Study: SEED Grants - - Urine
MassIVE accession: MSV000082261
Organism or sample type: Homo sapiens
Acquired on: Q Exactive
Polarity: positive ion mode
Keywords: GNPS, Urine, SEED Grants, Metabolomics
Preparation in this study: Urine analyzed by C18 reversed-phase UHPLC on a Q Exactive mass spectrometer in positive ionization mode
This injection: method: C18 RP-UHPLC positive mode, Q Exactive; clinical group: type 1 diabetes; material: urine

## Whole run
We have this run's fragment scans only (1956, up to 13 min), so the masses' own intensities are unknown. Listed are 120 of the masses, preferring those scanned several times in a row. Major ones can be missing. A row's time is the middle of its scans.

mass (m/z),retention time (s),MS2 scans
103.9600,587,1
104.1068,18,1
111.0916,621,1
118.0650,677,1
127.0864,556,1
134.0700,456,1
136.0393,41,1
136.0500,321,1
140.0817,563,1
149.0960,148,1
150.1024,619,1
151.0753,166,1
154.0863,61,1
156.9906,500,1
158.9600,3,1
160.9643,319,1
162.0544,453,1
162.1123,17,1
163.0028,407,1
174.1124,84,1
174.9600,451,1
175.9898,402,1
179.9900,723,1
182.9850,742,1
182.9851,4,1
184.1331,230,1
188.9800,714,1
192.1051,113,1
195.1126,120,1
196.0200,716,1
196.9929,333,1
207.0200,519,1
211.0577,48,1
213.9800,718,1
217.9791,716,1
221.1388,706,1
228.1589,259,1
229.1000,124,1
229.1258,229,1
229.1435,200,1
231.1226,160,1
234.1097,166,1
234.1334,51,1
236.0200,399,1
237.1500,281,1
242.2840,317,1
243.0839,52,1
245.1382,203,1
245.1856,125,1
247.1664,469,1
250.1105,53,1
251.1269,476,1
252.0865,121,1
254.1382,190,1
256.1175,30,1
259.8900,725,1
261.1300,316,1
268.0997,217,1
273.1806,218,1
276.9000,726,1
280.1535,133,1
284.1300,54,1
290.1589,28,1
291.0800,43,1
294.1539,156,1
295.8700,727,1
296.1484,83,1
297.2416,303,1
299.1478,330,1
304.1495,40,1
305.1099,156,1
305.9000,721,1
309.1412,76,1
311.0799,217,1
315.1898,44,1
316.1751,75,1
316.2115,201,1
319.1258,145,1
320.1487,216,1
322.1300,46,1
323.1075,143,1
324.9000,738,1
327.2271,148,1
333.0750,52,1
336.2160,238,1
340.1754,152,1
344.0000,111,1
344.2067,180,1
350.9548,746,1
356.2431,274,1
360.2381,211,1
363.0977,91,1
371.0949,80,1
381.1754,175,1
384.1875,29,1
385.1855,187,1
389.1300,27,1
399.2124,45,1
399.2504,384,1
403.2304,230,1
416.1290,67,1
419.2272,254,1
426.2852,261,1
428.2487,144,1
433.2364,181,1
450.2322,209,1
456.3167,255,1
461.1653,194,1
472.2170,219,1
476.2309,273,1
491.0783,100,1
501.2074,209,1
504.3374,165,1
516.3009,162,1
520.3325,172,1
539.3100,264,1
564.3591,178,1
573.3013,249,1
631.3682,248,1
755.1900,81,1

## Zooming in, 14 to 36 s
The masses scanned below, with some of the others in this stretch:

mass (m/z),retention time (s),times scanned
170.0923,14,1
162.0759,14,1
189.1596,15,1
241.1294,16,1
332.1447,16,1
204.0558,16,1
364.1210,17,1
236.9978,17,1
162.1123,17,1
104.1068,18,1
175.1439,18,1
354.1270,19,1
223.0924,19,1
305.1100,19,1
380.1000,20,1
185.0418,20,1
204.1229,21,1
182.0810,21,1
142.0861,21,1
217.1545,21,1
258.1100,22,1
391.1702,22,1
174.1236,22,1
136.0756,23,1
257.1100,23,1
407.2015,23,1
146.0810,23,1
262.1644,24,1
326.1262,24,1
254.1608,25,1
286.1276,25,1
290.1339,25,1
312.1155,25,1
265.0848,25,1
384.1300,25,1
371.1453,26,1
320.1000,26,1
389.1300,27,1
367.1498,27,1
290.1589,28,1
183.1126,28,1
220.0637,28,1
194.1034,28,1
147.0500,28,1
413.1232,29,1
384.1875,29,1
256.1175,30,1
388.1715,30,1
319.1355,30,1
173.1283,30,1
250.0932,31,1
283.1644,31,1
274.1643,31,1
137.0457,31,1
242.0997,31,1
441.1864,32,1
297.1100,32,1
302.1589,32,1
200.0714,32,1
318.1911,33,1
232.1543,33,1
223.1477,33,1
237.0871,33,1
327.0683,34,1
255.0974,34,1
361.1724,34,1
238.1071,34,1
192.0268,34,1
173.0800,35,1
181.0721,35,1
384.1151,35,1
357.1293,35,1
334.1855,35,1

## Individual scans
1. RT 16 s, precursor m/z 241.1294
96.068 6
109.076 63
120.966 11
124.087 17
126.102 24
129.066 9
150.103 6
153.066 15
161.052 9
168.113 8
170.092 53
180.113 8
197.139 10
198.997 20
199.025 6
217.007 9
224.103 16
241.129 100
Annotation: Level 3: C10H16N4O3 | [M+H]+ | Anserine or isomer | C(N)CC(=O)NC(Cc1cncn1C)C(=O)O.
Assigned peaks:
  109.076 C6H9N2+ loss of C4H8N2O3
  124.087 C6H10N3+ loss of C4H7NO3
  126.102 C6H12N3+ loss of C4H5NO3
  150.103 C8H12N3+ loss of C2H5NO3
  153.066 C7H9N2O2+ loss of C3H8N2O
  168.113 C8H14N3O+ loss of C2H3NO2
  170.092 C7H12N3O2+ loss of C3H5NO
  180.113 C9H14N3O+ loss of CH3NO2
  197.139 C9H17N4O+ loss of CO2
  224.103 C10H14N3O3+ loss of NH3
  241.129 C10H17N4O3+ precursor

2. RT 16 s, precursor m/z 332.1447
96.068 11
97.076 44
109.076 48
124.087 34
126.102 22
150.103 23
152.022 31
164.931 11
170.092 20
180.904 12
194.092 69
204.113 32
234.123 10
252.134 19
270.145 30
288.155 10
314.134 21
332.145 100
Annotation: C13H22N3O7+; most likely C13H21N3O7 as [M+H]+. No structure assigned. Estimated probability 0.99.
Assigned peaks:
  97.076 C5H9N2+
  109.076 C6H9N2+
  124.087 C6H10N3+
  126.102 C6H12N3+
  150.103 C8H12N3+ loss of C5H10O7
  152.022 C6H4N2O3+•
  170.092 C7H12N3O2+ loss of C6H10O5
  194.092 C9H12N3O2+ loss of C4H10O5
  204.113 C11H14N3O+
  234.123 C12H16N3O2+
  252.134 C12H18N3O3+ loss of CH4O4
  270.145 C12H20N3O4+ loss of CH2O3
  288.155 C12H22N3O5+ loss of CO2
  314.134 C13H20N3O6+ loss of H2O
  332.145 C13H22N3O7+ precursor

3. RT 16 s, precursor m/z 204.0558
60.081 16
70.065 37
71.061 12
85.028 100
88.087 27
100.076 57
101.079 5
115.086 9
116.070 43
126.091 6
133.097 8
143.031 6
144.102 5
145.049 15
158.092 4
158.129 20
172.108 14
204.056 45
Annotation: Small ions: 126.091 C7H12NO+, 88.087 C3H10N3+, 71.061 C3H7N2+, 60.081 C3H10N+.

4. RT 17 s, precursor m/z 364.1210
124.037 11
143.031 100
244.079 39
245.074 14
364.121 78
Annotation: C12H23NNaO10+; most likely C12H23NO10 as [M+Na]+. No structure assigned. Estimated probability 0.99.
Assigned peaks:
  124.037 C4H7NNaO2+
  143.031 C4H8NaO4+
  244.079 C8H15NNaO6+ loss of C4H8O4
  364.121 C12H23NNaO10+ precursor

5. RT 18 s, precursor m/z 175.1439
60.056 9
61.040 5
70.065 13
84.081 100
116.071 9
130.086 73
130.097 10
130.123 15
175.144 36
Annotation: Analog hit: N-Methyllysine | CNCCCCC(N)C(=O)O | [M+H]+ | delta +14.0157 | +CH2. 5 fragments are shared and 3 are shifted. Likely C8H18N2O2, observed as [M+H]+. Suggests one more CH2 (methylated form or homolog). The formula is firmer than the structure.
Assigned peaks:
  70.065 C4H8N+ loss of C4H11NO2
  84.081 C5H10N+ loss of C3H9NO2
  130.086 C6H12NO2+ loss of C2H7N
  130.123 C7H16NO+ loss of CH3NO
  175.144 C8H19N2O2+ precursor

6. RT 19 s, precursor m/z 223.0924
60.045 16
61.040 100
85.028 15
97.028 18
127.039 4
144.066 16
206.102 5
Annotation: C7H15N2O6+; most likely C7H14N2O6 as [M+H]+. No structure assigned. Estimated probability 1.00. Class: Organooxygen compounds.
Structure candidates for C7H14N2O6 [M+H]+, most likely first:
  NC(=O)NC1OC(CO)C(O)C(O)C1O (50%)
  NC(=O)NC1OC(C(O)CO)C(O)C1O (in silico) (4%)
  none of these (46%)
Assigned peaks:
  60.045 C2H6NO+ loss of C5H9NO5
  85.028 C4H5O2+ loss of C3H10N2O4
  97.028 C5H5O2+
  127.039 C6H7O3+
  144.066 C6H10NO3+ loss of CH5NO3

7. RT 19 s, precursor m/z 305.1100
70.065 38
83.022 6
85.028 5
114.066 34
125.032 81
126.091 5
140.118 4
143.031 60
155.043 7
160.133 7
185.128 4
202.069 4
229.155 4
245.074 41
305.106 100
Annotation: Small ions: 140.118 C7H14N3+, 126.091 C7H12NO+, 114.066 C4H8N3O+, 85.028 C4H5O2+, 70.065 C4H8N+.

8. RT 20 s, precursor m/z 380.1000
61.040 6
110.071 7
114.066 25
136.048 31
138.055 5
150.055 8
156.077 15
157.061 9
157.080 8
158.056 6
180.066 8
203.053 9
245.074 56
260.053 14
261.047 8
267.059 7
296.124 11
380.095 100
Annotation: Small ions: 157.061 C6H9N2O3+, 156.077 C6H10N3O2+, 138.055 C7H8NO2+, 114.066 C4H8N3O+, 110.071 C5H8N3+.

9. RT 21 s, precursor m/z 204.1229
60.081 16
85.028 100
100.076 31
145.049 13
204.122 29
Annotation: Ion formula C9H18NO4+; adduct and structure open. Estimated probability 1.00.
Assigned peaks:
  60.081 C3H10N+ loss of C6H8O4
  85.028 C4H5O2+ loss of C5H13NO2
  100.076 C5H10NO+ loss of C4H8O3
  145.049 C6H9O4+ loss of C3H9N
  204.122 C9H18NO4+ precursor

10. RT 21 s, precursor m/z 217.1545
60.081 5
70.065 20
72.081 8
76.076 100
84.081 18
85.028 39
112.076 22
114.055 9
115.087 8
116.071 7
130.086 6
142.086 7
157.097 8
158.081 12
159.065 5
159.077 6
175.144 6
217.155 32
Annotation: Ion formula C10H21N2O3+; adduct and structure open. Estimated probability 0.90.
Assigned peaks:
  60.081 C3H10N+ loss of C7H11NO3
  70.065 C4H8N+ loss of C6H13NO3
  72.081 C4H10N+ loss of C6H11NO3
  76.076 C3H10NO+ loss of C7H11NO2
  84.081 C5H10N+ loss of C5H11NO3
  85.028 C4H5O2+ loss of C6H16N2O
  112.076 C6H10NO+ loss of C4H11NO2
  114.055 C5H8NO2+ loss of C5H13NO
  115.087 C5H11N2O+ loss of C5H10O2
  116.071 C5H10NO2+ loss of C5H11NO
  130.086 C6H12NO2+ loss of C4H9NO
  142.086 C7H12NO2+ loss of C3H9NO
  157.097 C7H13N2O2+ loss of C3H8O
  158.081 C7H12NO3+ loss of C3H9N
  159.077 C6H11N2O3+ loss of C4H10
  175.144 C8H19N2O2+ loss of C2H2O
  217.155 C10H21N2O3+ precursor

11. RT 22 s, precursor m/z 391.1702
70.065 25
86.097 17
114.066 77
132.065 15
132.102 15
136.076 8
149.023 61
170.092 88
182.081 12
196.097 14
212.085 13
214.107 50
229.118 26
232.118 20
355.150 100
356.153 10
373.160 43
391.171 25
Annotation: C16H27N2O9+; most likely C16H26N2O9 as [M+H]+. No structure assigned. Estimated probability 0.77.
Assigned peaks:
  70.065 C4H8N+
  86.097 C5H12N+
  132.065 C5H10NO3+
  132.102 C6H14NO2+
  136.076 C8H10NO+
  149.023 C8H5O3+
  182.081 C9H12NO3+
  196.097 C10H14NO3+ loss of C6H13NO6
  214.107 C10H16NO4+ loss of C6H11NO5
  229.118 C10H17N2O4+ loss of C6H10O5
  232.118 C10H18NO5+ loss of C6H9NO4
  355.150 C16H23N2O7+ loss of 2 H2O
  373.160 C16H25N2O8+ loss of H2O
  391.171 C16H27N2O9+ precursor

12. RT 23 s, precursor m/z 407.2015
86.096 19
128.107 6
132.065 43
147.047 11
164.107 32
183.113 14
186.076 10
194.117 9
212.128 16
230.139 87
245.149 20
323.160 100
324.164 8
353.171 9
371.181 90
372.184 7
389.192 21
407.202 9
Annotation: C17H31N2O9+; most likely C17H30N2O9 as [M+H]+. No structure assigned. Estimated probability 0.97. Class: Carboxylic acids and derivatives.
Assigned peaks:
  86.096 C5H12N+
  128.107 C7H14NO+
  132.065 C5H10NO3+
  164.107 C10H14NO+
  183.113 C9H15N2O2+
  186.076 C8H12NO4+
  194.117 C11H16NO2+
  212.128 C11H18NO3+ loss of C6H13NO6
  230.139 C11H20NO4+ loss of C6H11NO5
  245.149 C11H21N2O4+ loss of C6H10O5
  323.160 C16H23N2O5+
  353.171 C17H25N2O6+ loss of 3 H2O
  371.181 C17H27N2O7+ loss of 2 H2O
  389.192 C17H29N2O8+ loss of H2O
  407.202 C17H31N2O9+ precursor

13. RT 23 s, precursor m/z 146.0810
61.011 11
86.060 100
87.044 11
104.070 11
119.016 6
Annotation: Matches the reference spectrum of 4-acetamidobutanoate. Formula C6H11NO3, ion [M+H]+, structure CC(=O)NCCCC(=O)O.
Assigned peaks:
  86.060 C4H8NO+ (*CCNC(C)=O)
  87.044 C4H7O2+ (*CCCC(=O)O)
  104.070 C4H10NO2+ loss of C2H2O

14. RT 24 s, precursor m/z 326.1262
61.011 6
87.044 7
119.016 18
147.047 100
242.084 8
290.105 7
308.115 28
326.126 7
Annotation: C12H24NO7S+; most likely C12H23NO7S as [M+H]+. No structure assigned. Estimated probability 0.86.
Assigned peaks:
  61.011 C2H5S+
  87.044 C4H7O2+
  119.016 C4H7O2S+
  147.047 C6H11O2S+ loss of C6H13NO5
  242.084 C11H16NO3S+
  290.105 C12H20NO5S+ loss of 2 H2O
  308.115 C12H22NO6S+ loss of H2O
  326.126 C12H24NO7S+ precursor

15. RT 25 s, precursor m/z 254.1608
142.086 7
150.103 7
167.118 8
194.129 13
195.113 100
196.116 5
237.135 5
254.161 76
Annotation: Ion formula C11H20N5O2+; adduct and structure open. Estimated probability 1.00. Class: Carboxylic acids and derivatives.
Assigned peaks:
  142.086 C7H12NO2+ loss of C4H8N4
  150.103 C8H12N3+ loss of C3H8N2O2
  167.118 C9H15N2O+ loss of C2H5N3O
  194.129 C10H16N3O+ loss of CH4N2O
  195.113 C10H15N2O2+ loss of CH5N3
  237.135 C11H17N4O2+ loss of NH3
  254.161 C11H20N5O2+ precursor

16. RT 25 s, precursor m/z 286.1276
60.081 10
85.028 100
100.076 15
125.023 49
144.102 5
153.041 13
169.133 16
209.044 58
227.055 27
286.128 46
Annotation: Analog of CAR 6:1;O2; mass difference -4.0313, -H4. (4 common, 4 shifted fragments) Ion C13H20NO6+, neutral C13H19NO6. Treat the relationship as a lead only.
Assigned peaks:
  60.081 C3H10N+
  85.028 C4H5O2+
  125.023 C6H5O3+ loss of C7H15NO3
  144.102 C7H14NO2+ loss of C6H6O4
  209.044 C10H9O5+
  227.055 C10H11O6+ loss of C3H9N
  286.128 C13H20NO6+ precursor

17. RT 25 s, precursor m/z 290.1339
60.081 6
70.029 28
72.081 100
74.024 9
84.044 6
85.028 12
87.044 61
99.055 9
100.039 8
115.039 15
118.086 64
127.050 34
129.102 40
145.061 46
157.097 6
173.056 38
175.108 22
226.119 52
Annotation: C11H20N3O6+; most likely C11H19N3O6 as [M+H]+. No structure assigned. Estimated probability 0.97.
Structure candidates for C11H19N3O6 [M+H]+, most likely first:
  Asp-Gly-Val, CC(C)C(NC(=O)CNC(=O)C(N)CC(=O)O)C(=O)O (8%)
  CC(C)C(NC(=O)CNC(=O)CC(N)C(=O)O)C(=O)O (in silico) (3%)
  none of these (89%)
Assigned peaks:
  60.081 C3H10N+
  70.029 C3H4NO+
  72.081 C4H10N+
  74.024 C2H4NO2+
  84.044 C4H6NO+
  85.028 C4H5O2+
  87.044 C4H7O2+
  99.055 C4H7N2O+ loss of C7H13NO5
  100.039 C4H6NO2+ loss of C7H14N2O4
  115.039 C5H7O3+ loss of C6H13N3O3
  118.086 C5H12NO2+ loss of C6H8N2O4
  127.050 C5H7N2O2+ loss of C6H13NO4
  129.102 C6H13N2O+ loss of C5H7NO5
  145.061 C5H9N2O3+ loss of C6H11NO3
  157.097 C7H13N2O2+ loss of C4H7NO4
  173.056 C6H9N2O4+ loss of C5H11NO2
  175.108 C7H15N2O3+ loss of C4H5NO3
  226.119 C10H16N3O3+ loss of CH2O2 + H2O

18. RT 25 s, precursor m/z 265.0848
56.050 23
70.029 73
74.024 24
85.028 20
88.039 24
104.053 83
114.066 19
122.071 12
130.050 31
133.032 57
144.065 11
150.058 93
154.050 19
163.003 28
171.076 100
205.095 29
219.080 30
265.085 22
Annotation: C9H17N2O5S+; most likely C9H16N2O5S as [M+H]+. No structure assigned. Estimated probability 1.00.
Structure candidates for C9H16N2O5S [M+H]+, most likely first:
  CSCCC(NC(=O)CC(N)C(=O)O)C(=O)O (15%)
  none of these (85%)
Assigned peaks:
  56.050 C3H6N+
  70.029 C3H4NO+ loss of C6H13NO4S
  74.024 C2H4NO2+ loss of C7H13NO3S
  85.028 C4H5O2+ loss of C5H12N2O3S
  88.039 C3H6NO2+ loss of C6H11NO3S
  104.053 C4H10NS+ loss of C5H7NO5
  130.050 C5H8NO3+ loss of C4H9NO2S
  133.032 C5H9O2S+ loss of C4H8N2O3
  144.065 C6H10NO3+ loss of C3H7NO2S
  150.058 C5H12NO2S+ loss of C4H5NO3
  154.050 C7H8NO3+
  171.076 C7H11N2O3+ loss of C2H6O2S
  219.080 C8H15N2O3S+ loss of CH2O2
  265.085 C9H17N2O5S+ precursor

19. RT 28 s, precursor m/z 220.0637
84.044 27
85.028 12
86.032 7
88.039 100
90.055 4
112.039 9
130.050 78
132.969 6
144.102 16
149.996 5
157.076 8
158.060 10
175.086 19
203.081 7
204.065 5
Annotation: C8H14NO4S+; most likely C8H13NO4S as [M+H]+. No structure assigned. Estimated probability 0.97. Class: Carboxylic acids and derivatives.
Structure candidates for C8H13NO4S [M+H]+, most likely first:
  N-acetyl-S-(1Z)-propenyl-cysteine-sulfoxide, CC=CS(=O)CC(NC(C)=O)C(=O)O (19%)
  none of these (81%)
Assigned peaks:
  84.044 C4H6NO+ loss of C4H8O3S
  85.028 C4H5O2+ loss of C4H9NO2S
  88.039 C3H6NO2+ loss of C5H8O2S
  90.055 C3H8NO2+ loss of C5H6O2S
  112.039 C5H6NO2+ loss of C3H8O2S
  130.050 C5H8NO3+ loss of C3H6OS
  144.102 C7H14NO2+ loss of CO2S

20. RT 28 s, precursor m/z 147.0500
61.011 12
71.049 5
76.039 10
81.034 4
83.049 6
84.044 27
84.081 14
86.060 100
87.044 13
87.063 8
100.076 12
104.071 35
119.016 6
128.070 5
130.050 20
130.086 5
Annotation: Small ions: 76.039 C2H6NO2+.

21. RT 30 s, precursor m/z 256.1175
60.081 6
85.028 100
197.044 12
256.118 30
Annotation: Ion formula C12H18NO5+; adduct and structure open. Estimated probability 0.99.
Assigned peaks:
  60.081 C3H10N+ loss of C9H8O5
  85.028 C4H5O2+ loss of C8H13NO3
  197.044 C9H9O5+ loss of C3H9N
  256.118 C12H18NO5+ precursor

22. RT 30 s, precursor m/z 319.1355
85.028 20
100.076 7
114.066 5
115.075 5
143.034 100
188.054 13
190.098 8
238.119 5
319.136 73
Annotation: Small ions: 100.076 C5H10NO+, 85.028 C4H5O2+.

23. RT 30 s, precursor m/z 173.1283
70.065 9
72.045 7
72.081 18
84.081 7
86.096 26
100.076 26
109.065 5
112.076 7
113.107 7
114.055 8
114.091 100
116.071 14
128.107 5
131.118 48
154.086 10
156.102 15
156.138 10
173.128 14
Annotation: Ion formula C8H17N2O2+; adduct and structure open. Estimated probability 1.00. Class: Carboxylic acids and derivatives.
Assigned peaks:
  70.065 C4H8N+ loss of C4H9NO2
  72.045 C3H6NO+ loss of C5H11NO
  72.081 C4H10N+ loss of C4H7NO2
  84.081 C5H10N+ loss of C3H7NO2
  86.096 C5H12N+ loss of C3H5NO2
  100.076 C5H10NO+ loss of C3H7NO
  109.065 C7H9O+
  112.076 C6H10NO+ loss of C2H7NO
  113.107 C6H13N2+ loss of C2H4O2
  114.055 C5H8NO2+ loss of C3H9N
  114.091 C6H12NO+ loss of C2H5NO
  116.071 C5H10NO2+ loss of C3H7N
  128.107 C7H14NO+ loss of CH3NO
  131.118 C6H15N2O+ loss of C2H2O
  156.102 C8H14NO2+ loss of NH3
  173.128 C8H17N2O2+ precursor

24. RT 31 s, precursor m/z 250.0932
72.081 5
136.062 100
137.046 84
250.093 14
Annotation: C10H12N5O3+; most likely C10H11N5O3 as [M+H]+. No structure assigned. Estimated probability 0.87.
Structure candidates for C10H11N5O3 [M+H]+, most likely first:
  Nc1ncnc2c1ncn2C1OC(CO)C2OC21 (11%)
  Nc1ncnc2c1ncn2C1C=C(O)C(CO)O1 (in silico) (7%)
  Nc1ncnc2c1ncn2C1OC(CO)=CC1O (6%)
  2-(6-aminopurin-9-yl)-5-methylideneoxolane-3,4-diol, C=C1OC(n2cnc3c(N)ncnc32)C(O)C1O (3%)
  none of these (73%)
Assigned peaks:
  136.062 C5H6N5+ loss of C5H6O3
  137.046 C5H5N4O+ loss of C5H7NO2
  250.093 C10H12N5O3+ precursor

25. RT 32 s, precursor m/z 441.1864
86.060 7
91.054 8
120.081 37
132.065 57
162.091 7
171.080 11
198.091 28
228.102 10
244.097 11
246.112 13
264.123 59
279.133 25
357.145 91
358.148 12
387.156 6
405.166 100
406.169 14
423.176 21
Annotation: C20H29N2O9+; most likely C20H28N2O9 as [M+H]+. No structure assigned. Estimated probability 0.99. Class: Carboxylic acids and derivatives.
Structure candidates for C20H28N2O9 [M+H]+, most likely first:
  O=C(CNC(Cc1ccccc1)C(=O)N1CC(O)CC1C(=O)O)C(O)C(O)C(O)CO (in silico) (19%)
  none of these (81%)
Assigned peaks:
  86.060 C4H8NO+
  91.054 C7H7+
  120.081 C8H10N+
  132.065 C5H10NO3+
  162.091 C10H12NO+
  171.080 C12H11O+
  198.091 C13H12NO+
  228.102 C14H14NO2+
  244.097 C14H14NO3+ loss of C6H15NO6
  246.112 C14H16NO3+ loss of C6H13NO6
  264.123 C14H18NO4+ loss of C6H11NO5
  279.133 C14H19N2O4+ loss of C6H10O5
  357.145 C19H21N2O5+
  387.156 C20H23N2O6+ loss of 3 H2O
  405.166 C20H25N2O7+ loss of 2 H2O
  423.176 C20H27N2O8+ loss of H2O

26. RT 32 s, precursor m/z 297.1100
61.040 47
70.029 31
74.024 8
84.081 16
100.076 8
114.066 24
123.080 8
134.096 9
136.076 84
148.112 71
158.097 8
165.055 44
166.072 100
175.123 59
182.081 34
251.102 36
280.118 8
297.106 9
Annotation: Small ions: 158.097 C11H12N+, 148.112 C10H14N+, 136.076 C8H10NO+, 134.096 C9H12N+, 114.066 C4H8N3O+, 100.076 C5H10NO+, 84.081 C5H10N+, 74.024 C2H4NO2+, 70.029 C3H4NO+.

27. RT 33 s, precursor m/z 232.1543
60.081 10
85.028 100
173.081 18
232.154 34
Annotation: C11H22NO4, seen as [M]+: CAR 4:0.
Assigned peaks:
  60.081 C3H10N+ loss of C8H12O4
  85.028 C4H5O2+ loss of C7H17NO2
  173.081 C8H13O4+ loss of C3H9N
  232.154 C11H22NO4+ precursor

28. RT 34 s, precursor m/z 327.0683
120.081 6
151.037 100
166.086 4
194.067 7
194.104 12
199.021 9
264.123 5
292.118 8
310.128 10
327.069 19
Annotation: C12H16NaO9+; most likely C12H16O9 as [M+Na]+. No structure assigned. Estimated probability 0.95. Class: Organooxygen compounds.
Structure candidates for C12H16O9 [M+Na]+, most likely first:
  CC1=C(OC2OC(C(=O)O)C(O)C(O)C2O)C(=O)C(C)O1 (in silico) (11%)
  none of these (89%)
Assigned peaks:
  151.037 C6H8NaO3+ loss of C6H8O6
  199.021 C6H8NaO6+ loss of C6H8O3
  327.069 C12H16NaO9+ precursor

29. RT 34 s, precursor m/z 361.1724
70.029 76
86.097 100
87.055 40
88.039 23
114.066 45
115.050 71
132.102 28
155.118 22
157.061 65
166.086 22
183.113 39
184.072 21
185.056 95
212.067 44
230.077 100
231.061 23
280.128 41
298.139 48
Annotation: C14H25N4O7+; most likely C14H24N4O7 as [M+H]+. No structure assigned. Estimated probability 0.96.
Assigned peaks:
  70.029 C3H4NO+
  86.097 C5H12N+
  87.055 C3H7N2O+
  88.039 C3H6NO2+
  114.066 C4H8N3O+
  115.050 C4H7N2O2+
  132.102 C6H14NO2+
  155.118 C8H15N2O+
  157.061 C6H9N2O3+
  166.086 C9H12NO2+ loss of C5H13N3O5
  183.113 C9H15N2O2+ loss of C5H10N2O5
  184.072 C7H10N3O3+ loss of C7H15NO4
  185.056 C7H9N2O4+ loss of C7H16N2O3
  212.067 C8H10N3O4+ loss of C6H15NO3
  230.077 C8H12N3O5+ loss of C6H13NO2
  231.061 C8H11N2O6+ loss of C6H14N2O
  280.128 C13H18N3O4+
  298.139 C13H20N3O5+ loss of CH5NO2

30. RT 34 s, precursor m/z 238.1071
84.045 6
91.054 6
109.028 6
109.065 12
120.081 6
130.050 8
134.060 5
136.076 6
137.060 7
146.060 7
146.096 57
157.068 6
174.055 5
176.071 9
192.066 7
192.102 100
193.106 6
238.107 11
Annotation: Level 3: C12H15NO4 | [M+H]+ | CC(NC(Cc1ccccc1)C(=O)O)C(=O)O or isomer.
Assigned peaks:
  120.081 C8H10N+ loss of C4H6O4
  146.096 C10H12N+ loss of C2H4O4
  192.066 C10H10NO3+ loss of C2H6O
  192.102 C11H14NO2+ loss of CH2O2
  238.107 C12H16NO4+ precursor

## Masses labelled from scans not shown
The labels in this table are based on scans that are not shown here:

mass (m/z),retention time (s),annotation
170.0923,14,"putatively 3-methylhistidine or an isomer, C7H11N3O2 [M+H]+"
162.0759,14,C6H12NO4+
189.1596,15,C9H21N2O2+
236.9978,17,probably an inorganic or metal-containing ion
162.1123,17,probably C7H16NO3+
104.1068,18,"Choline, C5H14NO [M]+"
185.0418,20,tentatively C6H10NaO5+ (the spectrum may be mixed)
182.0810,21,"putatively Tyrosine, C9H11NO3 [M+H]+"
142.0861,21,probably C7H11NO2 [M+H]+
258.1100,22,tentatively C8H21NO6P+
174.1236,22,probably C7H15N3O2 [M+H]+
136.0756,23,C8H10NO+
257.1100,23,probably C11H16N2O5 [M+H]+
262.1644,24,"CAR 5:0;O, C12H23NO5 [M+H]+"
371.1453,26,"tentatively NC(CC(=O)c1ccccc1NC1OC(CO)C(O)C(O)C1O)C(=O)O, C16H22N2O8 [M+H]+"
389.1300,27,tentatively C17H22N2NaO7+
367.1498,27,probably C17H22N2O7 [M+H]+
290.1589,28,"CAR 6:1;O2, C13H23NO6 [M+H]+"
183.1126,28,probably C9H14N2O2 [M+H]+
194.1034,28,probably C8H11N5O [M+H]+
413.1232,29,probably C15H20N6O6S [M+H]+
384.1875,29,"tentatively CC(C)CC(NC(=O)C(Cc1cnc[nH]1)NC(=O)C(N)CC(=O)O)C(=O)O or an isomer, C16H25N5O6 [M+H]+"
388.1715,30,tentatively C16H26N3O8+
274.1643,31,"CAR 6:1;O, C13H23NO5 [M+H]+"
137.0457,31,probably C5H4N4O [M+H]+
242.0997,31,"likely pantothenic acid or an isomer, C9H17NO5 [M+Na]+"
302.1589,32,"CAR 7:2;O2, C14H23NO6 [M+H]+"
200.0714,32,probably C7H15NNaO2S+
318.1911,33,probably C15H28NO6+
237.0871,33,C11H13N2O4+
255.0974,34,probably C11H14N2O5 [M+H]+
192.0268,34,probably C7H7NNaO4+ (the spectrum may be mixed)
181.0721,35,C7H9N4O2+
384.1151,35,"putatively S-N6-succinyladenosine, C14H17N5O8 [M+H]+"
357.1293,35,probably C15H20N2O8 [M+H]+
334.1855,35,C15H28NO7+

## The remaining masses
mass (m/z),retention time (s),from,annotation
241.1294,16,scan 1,"tentatively Anserine or an isomer, C10H16N4O3 [M+H]+"
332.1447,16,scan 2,probably C13H21N3O7 [M+H]+
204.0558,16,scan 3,unknown
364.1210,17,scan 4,probably C12H23NO10 [M+Na]+
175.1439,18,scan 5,probably C8H18N2O2 [M+H]+
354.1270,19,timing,probably [M+Na]+ of the molecule that gives 332.1447 (C13H21N3O7)
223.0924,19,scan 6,probably C7H14N2O6 [M+H]+
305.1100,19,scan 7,unknown
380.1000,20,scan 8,unknown
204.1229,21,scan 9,C9H18NO4+
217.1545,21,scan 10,C10H21N2O3+
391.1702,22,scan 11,probably C16H26N2O9 [M+H]+
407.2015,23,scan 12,probably C17H30N2O9 [M+H]+
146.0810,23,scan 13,"putatively 4-acetamidobutanoate, C6H11NO3 [M+H]+"
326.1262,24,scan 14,probably C12H23NO7S [M+H]+
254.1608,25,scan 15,C11H20N5O2+
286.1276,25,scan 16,C13H20NO6+
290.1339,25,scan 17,probably C11H19N3O6 [M+H]+
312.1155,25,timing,probably [M+Na]+ of the molecule that gives 290.1339 (C11H19N3O6)
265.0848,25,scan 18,probably C9H16N2O5S [M+H]+
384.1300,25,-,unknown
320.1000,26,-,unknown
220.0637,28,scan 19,probably C8H13NO4S [M+H]+
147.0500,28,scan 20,unknown
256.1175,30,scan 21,C12H18NO5+
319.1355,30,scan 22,unknown
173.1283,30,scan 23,C8H17N2O2+
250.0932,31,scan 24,probably C10H11N5O3 [M+H]+
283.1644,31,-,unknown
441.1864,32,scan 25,probably C20H28N2O9 [M+H]+
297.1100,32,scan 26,unknown
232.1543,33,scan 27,"putatively CAR 4:0, C11H22NO4 [M]+"
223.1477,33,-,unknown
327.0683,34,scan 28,probably C12H16O9 [M+Na]+
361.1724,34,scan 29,probably C14H24N4O7 [M+H]+
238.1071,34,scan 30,"tentatively CC(NC(Cc1ccccc1)C(=O)O)C(=O)O or an isomer, C12H15NO4 [M+H]+"
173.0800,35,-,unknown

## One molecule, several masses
- At 16 s, 2 masses probably come from one molecule, C13H21N3O7: 332.1447 [M+H]+ and 354.1270 [M+Na]+.
- At 25 s, 2 masses probably come from one molecule, C11H19N3O6: 290.1339 [M+H]+ and 312.1155 [M+Na]+.